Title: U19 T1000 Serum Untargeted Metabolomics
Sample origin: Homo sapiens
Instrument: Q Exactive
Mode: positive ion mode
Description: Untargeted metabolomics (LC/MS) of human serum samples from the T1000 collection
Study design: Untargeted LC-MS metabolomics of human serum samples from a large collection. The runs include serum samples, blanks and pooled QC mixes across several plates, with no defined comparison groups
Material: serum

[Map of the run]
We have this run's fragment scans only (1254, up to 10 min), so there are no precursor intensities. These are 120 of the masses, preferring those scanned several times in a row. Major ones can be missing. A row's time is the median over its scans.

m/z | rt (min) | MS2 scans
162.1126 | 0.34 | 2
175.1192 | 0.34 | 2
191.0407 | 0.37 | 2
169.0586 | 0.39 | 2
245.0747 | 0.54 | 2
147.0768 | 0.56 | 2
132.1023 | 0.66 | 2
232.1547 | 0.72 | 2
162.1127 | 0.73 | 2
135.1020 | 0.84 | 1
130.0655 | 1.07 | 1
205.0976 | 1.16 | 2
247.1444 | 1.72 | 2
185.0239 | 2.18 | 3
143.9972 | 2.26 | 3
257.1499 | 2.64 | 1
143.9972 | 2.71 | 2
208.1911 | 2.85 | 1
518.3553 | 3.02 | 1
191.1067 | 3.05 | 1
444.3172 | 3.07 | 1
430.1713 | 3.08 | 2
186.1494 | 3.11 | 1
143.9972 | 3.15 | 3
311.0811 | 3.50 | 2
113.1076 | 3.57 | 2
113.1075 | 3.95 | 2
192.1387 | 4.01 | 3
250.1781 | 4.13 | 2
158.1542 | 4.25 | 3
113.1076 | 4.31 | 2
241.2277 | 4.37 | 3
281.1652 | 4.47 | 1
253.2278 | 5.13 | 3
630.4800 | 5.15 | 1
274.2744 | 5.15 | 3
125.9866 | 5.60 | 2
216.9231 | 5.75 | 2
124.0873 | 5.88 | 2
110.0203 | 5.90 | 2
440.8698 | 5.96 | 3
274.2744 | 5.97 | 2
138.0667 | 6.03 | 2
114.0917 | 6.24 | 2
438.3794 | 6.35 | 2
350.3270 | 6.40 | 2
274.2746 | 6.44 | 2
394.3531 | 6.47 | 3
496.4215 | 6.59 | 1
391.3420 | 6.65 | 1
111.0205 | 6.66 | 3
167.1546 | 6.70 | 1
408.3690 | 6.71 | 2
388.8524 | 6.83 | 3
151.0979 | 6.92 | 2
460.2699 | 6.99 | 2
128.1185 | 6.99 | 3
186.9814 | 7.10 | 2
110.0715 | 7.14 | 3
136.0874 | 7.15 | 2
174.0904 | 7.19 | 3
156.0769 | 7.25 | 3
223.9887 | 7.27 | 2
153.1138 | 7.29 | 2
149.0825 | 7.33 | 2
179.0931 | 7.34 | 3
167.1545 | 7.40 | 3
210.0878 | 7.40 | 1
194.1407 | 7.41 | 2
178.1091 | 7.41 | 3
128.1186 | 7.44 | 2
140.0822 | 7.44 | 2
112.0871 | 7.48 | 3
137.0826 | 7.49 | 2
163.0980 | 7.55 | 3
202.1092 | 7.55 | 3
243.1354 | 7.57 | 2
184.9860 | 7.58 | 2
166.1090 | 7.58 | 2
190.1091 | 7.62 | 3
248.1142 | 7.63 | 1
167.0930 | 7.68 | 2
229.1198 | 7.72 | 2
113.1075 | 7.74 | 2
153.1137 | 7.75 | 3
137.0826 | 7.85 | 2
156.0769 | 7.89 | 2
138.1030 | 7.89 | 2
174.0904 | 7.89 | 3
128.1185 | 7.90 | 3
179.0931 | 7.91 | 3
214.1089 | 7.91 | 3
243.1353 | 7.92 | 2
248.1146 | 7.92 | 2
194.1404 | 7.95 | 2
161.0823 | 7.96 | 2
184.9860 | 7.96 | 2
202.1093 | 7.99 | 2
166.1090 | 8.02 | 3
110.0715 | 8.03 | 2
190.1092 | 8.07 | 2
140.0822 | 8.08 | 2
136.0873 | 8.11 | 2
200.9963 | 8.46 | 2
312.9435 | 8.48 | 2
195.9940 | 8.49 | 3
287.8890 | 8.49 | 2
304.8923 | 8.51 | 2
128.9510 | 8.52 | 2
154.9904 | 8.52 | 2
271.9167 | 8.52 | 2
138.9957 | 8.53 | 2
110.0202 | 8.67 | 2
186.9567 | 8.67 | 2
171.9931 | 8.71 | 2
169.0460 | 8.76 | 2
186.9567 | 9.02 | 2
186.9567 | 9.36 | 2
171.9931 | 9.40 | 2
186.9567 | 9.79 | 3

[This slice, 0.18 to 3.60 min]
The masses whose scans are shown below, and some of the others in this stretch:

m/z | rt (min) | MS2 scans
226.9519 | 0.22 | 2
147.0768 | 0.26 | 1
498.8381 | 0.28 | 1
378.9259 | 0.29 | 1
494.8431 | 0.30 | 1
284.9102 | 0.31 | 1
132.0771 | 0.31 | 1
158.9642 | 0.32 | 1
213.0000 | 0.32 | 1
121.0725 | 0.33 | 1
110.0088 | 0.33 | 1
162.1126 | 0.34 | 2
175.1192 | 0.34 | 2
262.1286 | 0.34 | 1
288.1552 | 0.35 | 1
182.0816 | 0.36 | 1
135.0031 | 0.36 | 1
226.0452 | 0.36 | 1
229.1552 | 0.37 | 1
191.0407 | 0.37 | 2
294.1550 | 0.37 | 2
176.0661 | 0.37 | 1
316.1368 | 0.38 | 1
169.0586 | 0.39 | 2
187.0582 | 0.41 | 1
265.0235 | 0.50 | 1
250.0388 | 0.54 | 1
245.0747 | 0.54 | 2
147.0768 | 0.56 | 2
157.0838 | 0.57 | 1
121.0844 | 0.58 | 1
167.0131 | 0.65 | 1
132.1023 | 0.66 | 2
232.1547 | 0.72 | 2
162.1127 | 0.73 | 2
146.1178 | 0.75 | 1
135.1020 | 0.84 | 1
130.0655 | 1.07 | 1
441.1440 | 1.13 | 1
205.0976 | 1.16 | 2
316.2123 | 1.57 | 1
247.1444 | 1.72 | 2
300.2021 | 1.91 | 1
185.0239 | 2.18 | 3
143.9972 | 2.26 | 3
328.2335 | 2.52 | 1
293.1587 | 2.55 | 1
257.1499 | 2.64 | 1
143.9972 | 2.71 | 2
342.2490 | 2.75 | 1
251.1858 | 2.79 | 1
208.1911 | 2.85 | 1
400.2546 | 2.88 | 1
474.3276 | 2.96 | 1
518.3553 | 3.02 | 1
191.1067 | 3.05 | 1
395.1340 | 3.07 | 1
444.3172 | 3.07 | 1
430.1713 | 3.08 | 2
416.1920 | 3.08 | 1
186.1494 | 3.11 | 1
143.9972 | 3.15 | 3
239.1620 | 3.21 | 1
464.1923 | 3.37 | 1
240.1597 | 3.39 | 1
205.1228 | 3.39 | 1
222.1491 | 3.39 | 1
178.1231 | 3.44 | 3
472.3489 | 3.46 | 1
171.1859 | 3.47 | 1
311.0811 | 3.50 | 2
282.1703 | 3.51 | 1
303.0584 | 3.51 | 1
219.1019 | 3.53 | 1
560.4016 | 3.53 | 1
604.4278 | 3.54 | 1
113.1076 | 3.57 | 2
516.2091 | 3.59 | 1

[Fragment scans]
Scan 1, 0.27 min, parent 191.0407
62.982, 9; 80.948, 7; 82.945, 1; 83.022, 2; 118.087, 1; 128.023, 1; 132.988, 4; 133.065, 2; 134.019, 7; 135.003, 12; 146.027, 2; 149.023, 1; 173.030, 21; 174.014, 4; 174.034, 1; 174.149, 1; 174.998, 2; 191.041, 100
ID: Precursor loses NH3 to 174.014, H2O to 173.030.

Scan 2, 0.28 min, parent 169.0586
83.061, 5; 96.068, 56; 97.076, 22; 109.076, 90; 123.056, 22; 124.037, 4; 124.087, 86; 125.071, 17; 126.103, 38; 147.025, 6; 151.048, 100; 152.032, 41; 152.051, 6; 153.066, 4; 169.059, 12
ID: [M+Na]+ of C5H10N2O3: Glutamine, NC(=O)CCC(N)C(=O)O.

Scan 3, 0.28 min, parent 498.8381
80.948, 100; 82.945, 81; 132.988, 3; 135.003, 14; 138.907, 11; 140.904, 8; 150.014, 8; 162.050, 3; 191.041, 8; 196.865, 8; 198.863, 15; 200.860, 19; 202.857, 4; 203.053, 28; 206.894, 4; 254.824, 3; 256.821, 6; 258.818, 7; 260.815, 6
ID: Reads as inorganic or metal-containing ion.

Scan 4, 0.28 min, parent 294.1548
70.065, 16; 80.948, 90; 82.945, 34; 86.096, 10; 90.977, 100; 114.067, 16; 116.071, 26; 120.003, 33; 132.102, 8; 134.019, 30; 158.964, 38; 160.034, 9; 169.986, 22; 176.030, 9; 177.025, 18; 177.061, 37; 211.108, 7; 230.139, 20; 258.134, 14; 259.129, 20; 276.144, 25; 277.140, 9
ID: C12H24NO7+; most likely C12H23NO7 as [M+H]+. No structure assigned. Some main peaks are unassigned, so the spectrum may be mixed.

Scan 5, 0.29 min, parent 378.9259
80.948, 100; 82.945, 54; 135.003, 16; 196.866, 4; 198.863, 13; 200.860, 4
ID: Reads as inorganic or metal-containing ion.

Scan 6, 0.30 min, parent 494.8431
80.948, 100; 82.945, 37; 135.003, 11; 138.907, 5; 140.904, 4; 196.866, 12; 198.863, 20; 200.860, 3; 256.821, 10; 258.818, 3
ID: Reads as inorganic or metal-containing ion.

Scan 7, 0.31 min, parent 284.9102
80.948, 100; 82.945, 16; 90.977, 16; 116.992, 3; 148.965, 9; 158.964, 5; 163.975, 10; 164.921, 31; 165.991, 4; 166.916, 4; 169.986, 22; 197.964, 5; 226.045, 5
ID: Reads as inorganic or metal-containing ion.

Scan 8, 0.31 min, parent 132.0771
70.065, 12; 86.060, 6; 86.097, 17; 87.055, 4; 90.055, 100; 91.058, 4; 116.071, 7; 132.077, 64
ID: Likely Creatine, CN(CC(=O)O)C(=N)N (C4H9N3O2, [M+H]+). Likely class: Carboxylic acids and derivatives.
Possible structures for C4H9N3O2 [M+H]+ (probability):
- Creatine, CN(CC(=O)O)C(=N)N 89%
- something else 11%
Peak formulas, by exact mass:
- 132.077 = precursor
- 90.055 = C3H8NO2+
- 87.055 = C3H7N2O+

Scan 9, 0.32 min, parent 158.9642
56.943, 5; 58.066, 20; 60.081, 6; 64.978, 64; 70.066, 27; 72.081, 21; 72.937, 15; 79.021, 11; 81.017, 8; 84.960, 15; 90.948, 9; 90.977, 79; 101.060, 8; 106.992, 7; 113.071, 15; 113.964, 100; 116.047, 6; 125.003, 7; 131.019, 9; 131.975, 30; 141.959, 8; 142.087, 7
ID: Reads as salt cluster ion. A better scan would help confirm this.

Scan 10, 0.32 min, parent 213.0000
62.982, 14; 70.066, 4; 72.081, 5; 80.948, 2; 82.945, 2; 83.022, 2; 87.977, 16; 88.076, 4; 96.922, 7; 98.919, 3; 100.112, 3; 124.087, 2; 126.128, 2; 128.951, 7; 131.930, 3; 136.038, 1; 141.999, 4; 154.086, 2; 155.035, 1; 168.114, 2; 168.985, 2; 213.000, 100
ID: Reads as inorganic or metal-containing ion. A better scan would help confirm this.

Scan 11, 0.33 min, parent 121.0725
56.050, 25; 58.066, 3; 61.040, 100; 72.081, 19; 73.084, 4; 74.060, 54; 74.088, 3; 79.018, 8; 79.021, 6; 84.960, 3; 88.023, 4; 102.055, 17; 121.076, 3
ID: Tentative composition C2H9N4O2+. The call may need more than this one scan.

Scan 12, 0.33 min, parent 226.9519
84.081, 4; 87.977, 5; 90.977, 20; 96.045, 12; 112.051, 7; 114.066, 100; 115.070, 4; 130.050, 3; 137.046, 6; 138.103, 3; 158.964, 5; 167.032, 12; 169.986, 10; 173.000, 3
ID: Reads as salt cluster ion. A better scan would help confirm this.

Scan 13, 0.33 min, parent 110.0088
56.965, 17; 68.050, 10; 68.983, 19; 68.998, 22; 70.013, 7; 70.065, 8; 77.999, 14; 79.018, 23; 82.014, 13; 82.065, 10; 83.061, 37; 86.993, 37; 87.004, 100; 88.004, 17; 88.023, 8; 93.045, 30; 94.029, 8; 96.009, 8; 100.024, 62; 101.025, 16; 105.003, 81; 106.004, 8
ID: Probably not a sample metabolite as such: magnesium adduct ion, MgC3H4NO2+. A better scan would help confirm this.

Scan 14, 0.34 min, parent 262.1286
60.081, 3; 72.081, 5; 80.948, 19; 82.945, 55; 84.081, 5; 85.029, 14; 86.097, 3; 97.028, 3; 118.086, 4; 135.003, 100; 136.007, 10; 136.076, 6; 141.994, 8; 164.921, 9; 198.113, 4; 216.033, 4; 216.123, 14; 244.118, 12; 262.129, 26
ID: Tentative composition C11H20NO6+. A better scan would help confirm this. Some main peaks are unassigned, so the spectrum may be mixed.

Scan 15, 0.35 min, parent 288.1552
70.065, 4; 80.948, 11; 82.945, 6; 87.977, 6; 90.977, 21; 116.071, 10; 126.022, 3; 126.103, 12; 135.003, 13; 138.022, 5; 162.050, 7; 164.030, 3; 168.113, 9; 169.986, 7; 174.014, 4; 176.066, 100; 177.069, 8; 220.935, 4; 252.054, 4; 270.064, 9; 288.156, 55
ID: Precursor loses C6H10O5 to 126.103. By mass alone: 168.113 C8H14N3O+, 126.103 C6H12N3+, 116.071 C5H10NO2+.

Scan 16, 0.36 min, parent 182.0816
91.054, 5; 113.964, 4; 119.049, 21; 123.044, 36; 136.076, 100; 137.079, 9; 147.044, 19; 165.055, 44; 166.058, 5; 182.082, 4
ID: Putatively Tyrosine (C9H11NO3, [M+H]+): NC(Cc1ccc(O)cc1)C(=O)O. Belongs to Organic acids and derivatives / Carboxylic acids and derivatives.
Peak formulas, by exact mass:
- 182.082 = precursor
- 165.055 = C9H9O3+
- 147.044 = C9H7O2+
- 136.076 = C8H10NO+
- 123.044 = C7H7O2+
- 119.049 = C8H7O+
- 91.054 = C7H7+

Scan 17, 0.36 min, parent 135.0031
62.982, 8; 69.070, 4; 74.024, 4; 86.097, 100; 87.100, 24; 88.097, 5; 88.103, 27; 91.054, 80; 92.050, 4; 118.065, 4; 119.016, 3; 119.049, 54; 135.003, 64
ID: Unassigned.

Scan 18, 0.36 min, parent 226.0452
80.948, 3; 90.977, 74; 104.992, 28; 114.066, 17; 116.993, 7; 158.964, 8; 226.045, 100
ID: Appears at about the same time as scan 16, and together they fit one molecule, C9H11NO3, as [M+H]+ there and [M+2Na-H]+ here. Going by this scan only: Reads as inorganic or metal-containing ion.

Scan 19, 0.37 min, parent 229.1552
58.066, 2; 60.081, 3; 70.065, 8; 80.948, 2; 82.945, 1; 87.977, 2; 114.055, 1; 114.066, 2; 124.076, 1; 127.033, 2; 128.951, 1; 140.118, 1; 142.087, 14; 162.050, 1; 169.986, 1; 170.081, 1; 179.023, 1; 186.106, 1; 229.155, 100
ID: Tentatively Tmap, CC(C(=O)N1CCCC1C(=O)[O-])[N+](C)(C)C (C11H21N2O3, [M]+). Likely class: Carboxylic acids and derivatives.
Possible structures for C11H20N2O3 [M]+ (probability):
- Tmap, CC(C(=O)N1CCCC1C(=O)[O-])[N+](C)(C)C 68%
- something else 32%
Peak formulas, by exact mass:
- 229.155 = precursor
- 170.081 = C8H12NO3+
- 142.087 = C7H12NO2+
- 124.076 = C7H10NO+
- 114.055 = C5H8NO2+
- 70.065 = C4H8N+
- 60.081 = C3H10N+
- 58.066 = C3H8N+

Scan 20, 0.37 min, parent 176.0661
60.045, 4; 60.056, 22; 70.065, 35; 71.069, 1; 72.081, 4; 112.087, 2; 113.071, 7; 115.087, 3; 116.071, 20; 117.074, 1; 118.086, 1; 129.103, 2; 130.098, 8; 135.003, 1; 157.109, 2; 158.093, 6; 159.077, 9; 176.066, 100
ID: By mass alone: 113.071 C5H9N2O+, 60.045 C2H6NO+.

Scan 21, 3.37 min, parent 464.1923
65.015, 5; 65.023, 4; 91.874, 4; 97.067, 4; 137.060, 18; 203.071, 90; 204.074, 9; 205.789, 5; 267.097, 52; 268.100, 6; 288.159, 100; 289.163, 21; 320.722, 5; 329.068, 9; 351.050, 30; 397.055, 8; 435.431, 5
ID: C23H30NO9+; most likely C23H29NO9 as [M+H]+. No structure assigned. A better scan would help confirm this.
Possible structures for C23H29NO9 [M+H]+ (probability):
- COc1cc(C=CC=CC(=O)N2CCCCC2)ccc1OC1OC(C(=O)O)C(O)C(O)C1O (in silico) 19%
- COc1ccc(C=CC=CC(=O)N2CCCCC2)cc1OC1OC(C(=O)O)C(O)C(O)C1O (in silico) 3%
- something else 78%
Peak formulas, by exact mass:
- 288.159 = C17H22NO3+
- 203.071 = C12H11O3+
- 137.060 = C8H9O2+
- 65.023 = CH5O3+

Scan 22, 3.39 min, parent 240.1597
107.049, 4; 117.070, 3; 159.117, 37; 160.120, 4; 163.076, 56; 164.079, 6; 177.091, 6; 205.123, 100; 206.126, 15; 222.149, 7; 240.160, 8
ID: Likely 2-Hydroxyibuprofen, CC(C(=O)O)c1ccc(CC(C)(C)O)cc1 (C13H18O3, [M+NH4]+). Likely class: Phenylpropanoic acids.
Possible structures for C13H18O3 [M+NH4]+ (probability):
- 2-Hydroxyibuprofen, CC(C(=O)O)c1ccc(CC(C)(C)O)cc1 82%
- something else 18%
Peak formulas, by exact mass:
- 240.160 = precursor
- 222.149 = C13H20NO2+
- 205.123 = C13H17O2+
- 177.091 = C11H13O2+
- 163.076 = C10H11O2+ (*Cc1ccc(C(C)C(=O)O)cc1)
- 159.117 = C12H15+
- 107.049 = C7H7O+

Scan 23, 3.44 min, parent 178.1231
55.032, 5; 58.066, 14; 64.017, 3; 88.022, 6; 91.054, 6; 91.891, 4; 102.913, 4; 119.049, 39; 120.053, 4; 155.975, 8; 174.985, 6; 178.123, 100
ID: Ion formula C11H16NO+; adduct and structure open. A better scan would help confirm this.
Possible structures for C11H16NO [M]+ (probability):
- (2-formylphenyl)methyl-trimethylazanium, C[N+](C)(C)Cc1ccccc1C=O 26%
- trimethyl(phenacyl)azanium, C[N+](C)(C)CC(=O)c1ccccc1 16%
- (3-formylphenyl)methyl-trimethylazanium, C[N+](C)(C)Cc1cccc(C=O)c1 8%
- (4-formylphenyl)methyl-trimethylazanium, C[N+](C)(C)Cc1ccc(C=O)cc1 5%
- something else 45%
Peak formulas, by exact mass:
- 178.123 = precursor
- 119.049 = C8H7O+
- 91.054 = C7H7+
- 58.066 = C3H8N+

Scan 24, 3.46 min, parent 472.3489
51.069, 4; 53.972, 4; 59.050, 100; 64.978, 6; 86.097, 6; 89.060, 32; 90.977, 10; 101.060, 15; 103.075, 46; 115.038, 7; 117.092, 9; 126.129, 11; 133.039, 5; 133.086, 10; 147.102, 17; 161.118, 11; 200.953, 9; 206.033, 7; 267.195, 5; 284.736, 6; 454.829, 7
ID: Tentative composition C22H50NO9+.
Possible structures for C22H46O9 [M+NH4]+ (probability):
- CCCCCOCCOCCOCCOCCOCCOCCOCCOCCOC 11%
- something else 89%
Peak formulas, by exact mass:
- 161.118 = C8H17O3+
- 147.102 = C7H15O3+
- 133.086 = C6H13O3+
- 117.092 = C6H13O2+
- 115.038 = C5H7O3+
- 103.075 = C5H11O2+
- 101.060 = C5H9O2+
- 89.060 = C4H9O2+
- 59.050 = C3H7O+

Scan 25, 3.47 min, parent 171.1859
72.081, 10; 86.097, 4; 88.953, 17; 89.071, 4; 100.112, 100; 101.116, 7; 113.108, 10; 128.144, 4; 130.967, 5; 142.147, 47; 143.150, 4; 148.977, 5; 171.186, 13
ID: C10H23N2+; most likely C10H22N2 as [M+H]+. No structure assigned.
Possible structures for C10H22N2 [M+H]+ (probability):
- N,N,N',N'-tetraethylethene-1,2-diamine, CCN(C=CN(CC)CC)CC 17%
- something else 83%
Peak formulas, by exact mass:
- 171.186 = precursor
- 113.108 = C6H13N2+
- 100.112 = C6H14N+
- 86.097 = C5H12N+
- 72.081 = C4H10N+

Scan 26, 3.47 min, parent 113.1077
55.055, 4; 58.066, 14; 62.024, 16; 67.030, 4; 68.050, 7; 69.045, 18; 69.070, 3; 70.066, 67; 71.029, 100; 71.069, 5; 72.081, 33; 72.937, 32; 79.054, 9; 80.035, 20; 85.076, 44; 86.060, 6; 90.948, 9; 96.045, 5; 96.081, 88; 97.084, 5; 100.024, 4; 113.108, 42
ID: Ion formula C6H13N2+; adduct and structure open.
Peak formulas, by exact mass:
- 113.108 = precursor
- 96.081 = C6H10N+
- 85.076 = C4H9N2+
- 72.081 = C4H10N+
- 70.066 = C4H8N+
- 69.045 = C3H5N2+
- 68.050 = C4H6N+
- 58.066 = C3H8N+

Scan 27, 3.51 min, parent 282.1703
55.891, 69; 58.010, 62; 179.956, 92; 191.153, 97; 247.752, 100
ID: Tentative composition C15H24NO4+.

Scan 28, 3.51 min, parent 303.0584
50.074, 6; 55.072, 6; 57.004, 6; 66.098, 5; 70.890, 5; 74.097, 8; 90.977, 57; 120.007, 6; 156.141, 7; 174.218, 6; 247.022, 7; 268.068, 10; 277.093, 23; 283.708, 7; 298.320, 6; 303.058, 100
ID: Reads as inorganic or metal-containing ion. A better scan would help confirm this.

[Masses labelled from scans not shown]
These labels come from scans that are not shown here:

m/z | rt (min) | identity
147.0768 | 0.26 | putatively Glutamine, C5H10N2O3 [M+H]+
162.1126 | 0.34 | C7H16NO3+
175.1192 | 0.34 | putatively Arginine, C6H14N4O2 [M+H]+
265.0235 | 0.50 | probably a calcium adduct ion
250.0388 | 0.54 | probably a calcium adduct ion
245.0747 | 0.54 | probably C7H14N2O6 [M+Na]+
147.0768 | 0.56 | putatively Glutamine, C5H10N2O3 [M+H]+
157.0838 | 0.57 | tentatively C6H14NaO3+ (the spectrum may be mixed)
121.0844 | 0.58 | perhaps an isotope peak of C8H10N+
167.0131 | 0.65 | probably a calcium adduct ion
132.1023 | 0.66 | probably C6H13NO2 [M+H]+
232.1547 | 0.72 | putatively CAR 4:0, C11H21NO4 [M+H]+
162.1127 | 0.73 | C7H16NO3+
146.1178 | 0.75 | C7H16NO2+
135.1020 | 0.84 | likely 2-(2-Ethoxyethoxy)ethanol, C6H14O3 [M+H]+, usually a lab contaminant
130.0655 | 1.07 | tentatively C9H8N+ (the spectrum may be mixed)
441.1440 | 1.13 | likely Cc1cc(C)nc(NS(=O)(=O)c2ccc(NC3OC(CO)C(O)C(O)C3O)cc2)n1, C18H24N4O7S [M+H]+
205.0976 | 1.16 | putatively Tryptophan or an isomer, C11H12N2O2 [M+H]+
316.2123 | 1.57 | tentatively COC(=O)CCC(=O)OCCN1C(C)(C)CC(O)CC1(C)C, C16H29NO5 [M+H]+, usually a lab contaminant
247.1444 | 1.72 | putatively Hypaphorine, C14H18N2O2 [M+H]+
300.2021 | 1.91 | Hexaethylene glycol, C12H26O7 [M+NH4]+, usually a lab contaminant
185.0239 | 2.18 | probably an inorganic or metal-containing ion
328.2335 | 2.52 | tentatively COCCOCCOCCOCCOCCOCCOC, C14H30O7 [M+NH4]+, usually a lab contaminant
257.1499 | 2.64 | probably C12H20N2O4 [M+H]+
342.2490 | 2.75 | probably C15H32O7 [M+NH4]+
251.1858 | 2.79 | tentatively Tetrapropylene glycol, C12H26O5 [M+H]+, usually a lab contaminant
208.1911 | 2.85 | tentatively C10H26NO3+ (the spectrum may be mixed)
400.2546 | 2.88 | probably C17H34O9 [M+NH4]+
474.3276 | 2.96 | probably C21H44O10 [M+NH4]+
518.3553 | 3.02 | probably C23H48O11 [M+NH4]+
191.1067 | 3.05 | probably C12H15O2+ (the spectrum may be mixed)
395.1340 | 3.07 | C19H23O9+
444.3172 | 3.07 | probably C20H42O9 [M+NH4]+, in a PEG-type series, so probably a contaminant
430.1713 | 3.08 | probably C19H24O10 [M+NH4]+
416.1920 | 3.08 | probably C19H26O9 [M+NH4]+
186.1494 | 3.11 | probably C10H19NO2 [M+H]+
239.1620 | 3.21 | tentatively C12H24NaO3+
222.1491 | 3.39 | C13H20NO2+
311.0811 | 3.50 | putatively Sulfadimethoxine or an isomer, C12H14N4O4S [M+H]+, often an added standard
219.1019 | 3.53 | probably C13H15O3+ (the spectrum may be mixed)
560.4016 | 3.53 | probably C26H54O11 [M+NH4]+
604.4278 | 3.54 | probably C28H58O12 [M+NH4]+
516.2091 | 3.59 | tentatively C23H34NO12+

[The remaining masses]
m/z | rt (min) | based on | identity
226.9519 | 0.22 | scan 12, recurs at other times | probably a salt cluster ion (perhaps background, or a peak's tail)
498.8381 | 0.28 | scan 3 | probably an inorganic or metal-containing ion
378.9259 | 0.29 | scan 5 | probably an inorganic or metal-containing ion
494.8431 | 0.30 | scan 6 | probably an inorganic or metal-containing ion
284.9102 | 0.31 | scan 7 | probably an inorganic or metal-containing ion
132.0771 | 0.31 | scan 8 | likely Creatine, C4H9N3O2 [M+H]+
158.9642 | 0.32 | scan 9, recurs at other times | probably a salt cluster ion (perhaps background, or a peak's tail)
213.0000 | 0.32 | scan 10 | probably an inorganic or metal-containing ion
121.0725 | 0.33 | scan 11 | tentatively C2H9N4O2+
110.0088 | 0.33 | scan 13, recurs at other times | probably a magnesium adduct ion (perhaps background, or a peak's tail)
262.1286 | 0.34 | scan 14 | tentatively C11H20NO6+ (the spectrum may be mixed)
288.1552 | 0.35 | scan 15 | not assigned
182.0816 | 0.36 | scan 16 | putatively Tyrosine, C9H11NO3 [M+H]+
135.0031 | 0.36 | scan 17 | not assigned
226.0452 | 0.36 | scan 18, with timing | probably [M+2Na-H]+ of the molecule that gives 182.0816 (putatively Tyrosine)
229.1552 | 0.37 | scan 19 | tentatively Tmap, C11H21N2O3 [M]+
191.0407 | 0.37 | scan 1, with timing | probably [M+2Na-H]+ of the molecule that gives 169.0586 (likely Glutamine)
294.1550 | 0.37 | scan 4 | probably C12H23NO7 [M+H]+ (the spectrum may be mixed)
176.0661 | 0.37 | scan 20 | not assigned
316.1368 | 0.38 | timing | probably [M+Na]+ of the molecule that gives 294.1550 (C12H23NO7)
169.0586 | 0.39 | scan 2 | likely Glutamine, C5H10N2O3 [M+Na]+
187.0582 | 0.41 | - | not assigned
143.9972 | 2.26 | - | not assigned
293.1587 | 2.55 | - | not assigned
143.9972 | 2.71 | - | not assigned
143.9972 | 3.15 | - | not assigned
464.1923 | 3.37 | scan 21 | probably C23H29NO9 [M+H]+
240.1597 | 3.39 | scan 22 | likely 2-Hydroxyibuprofen, C13H18O3 [M+NH4]+
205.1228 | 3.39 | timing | probably [M+H-H2O]+ of the molecule that gives 240.1597 (likely 2-Hydroxyibuprofen)
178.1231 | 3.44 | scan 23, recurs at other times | probably C11H16NO+ (perhaps background, or a peak's tail)
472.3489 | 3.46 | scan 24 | tentatively C22H50NO9+
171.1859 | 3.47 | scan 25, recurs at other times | probably C10H22N2 [M+H]+ (perhaps background, or a peak's tail)
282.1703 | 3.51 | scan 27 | tentatively C15H24NO4+
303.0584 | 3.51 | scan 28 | probably an inorganic or metal-containing ion
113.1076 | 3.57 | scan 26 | C6H13N2+

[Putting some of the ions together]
- At 0.36 min, 2 masses probably come from one molecule, putatively Tyrosine (C9H11NO3): 182.0816 [M+H]+ and 226.0452 [M+2Na-H]+.
- At 0.37 min, 2 masses probably come from one molecule, C12H23NO7: 294.1550 [M+H]+ and 316.1368 [M+Na]+.
- At 0.39 min, 2 masses probably come from one molecule, likely Glutamine (C5H10N2O3): 169.0586 [M+Na]+ and 191.0407 [M+2Na-H]+.
- At 3.39 min, 2 masses probably come from one molecule, likely 2-Hydroxyibuprofen (C13H18O3): 240.1597 [M+NH4]+ and 205.1228 [M+H-H2O]+.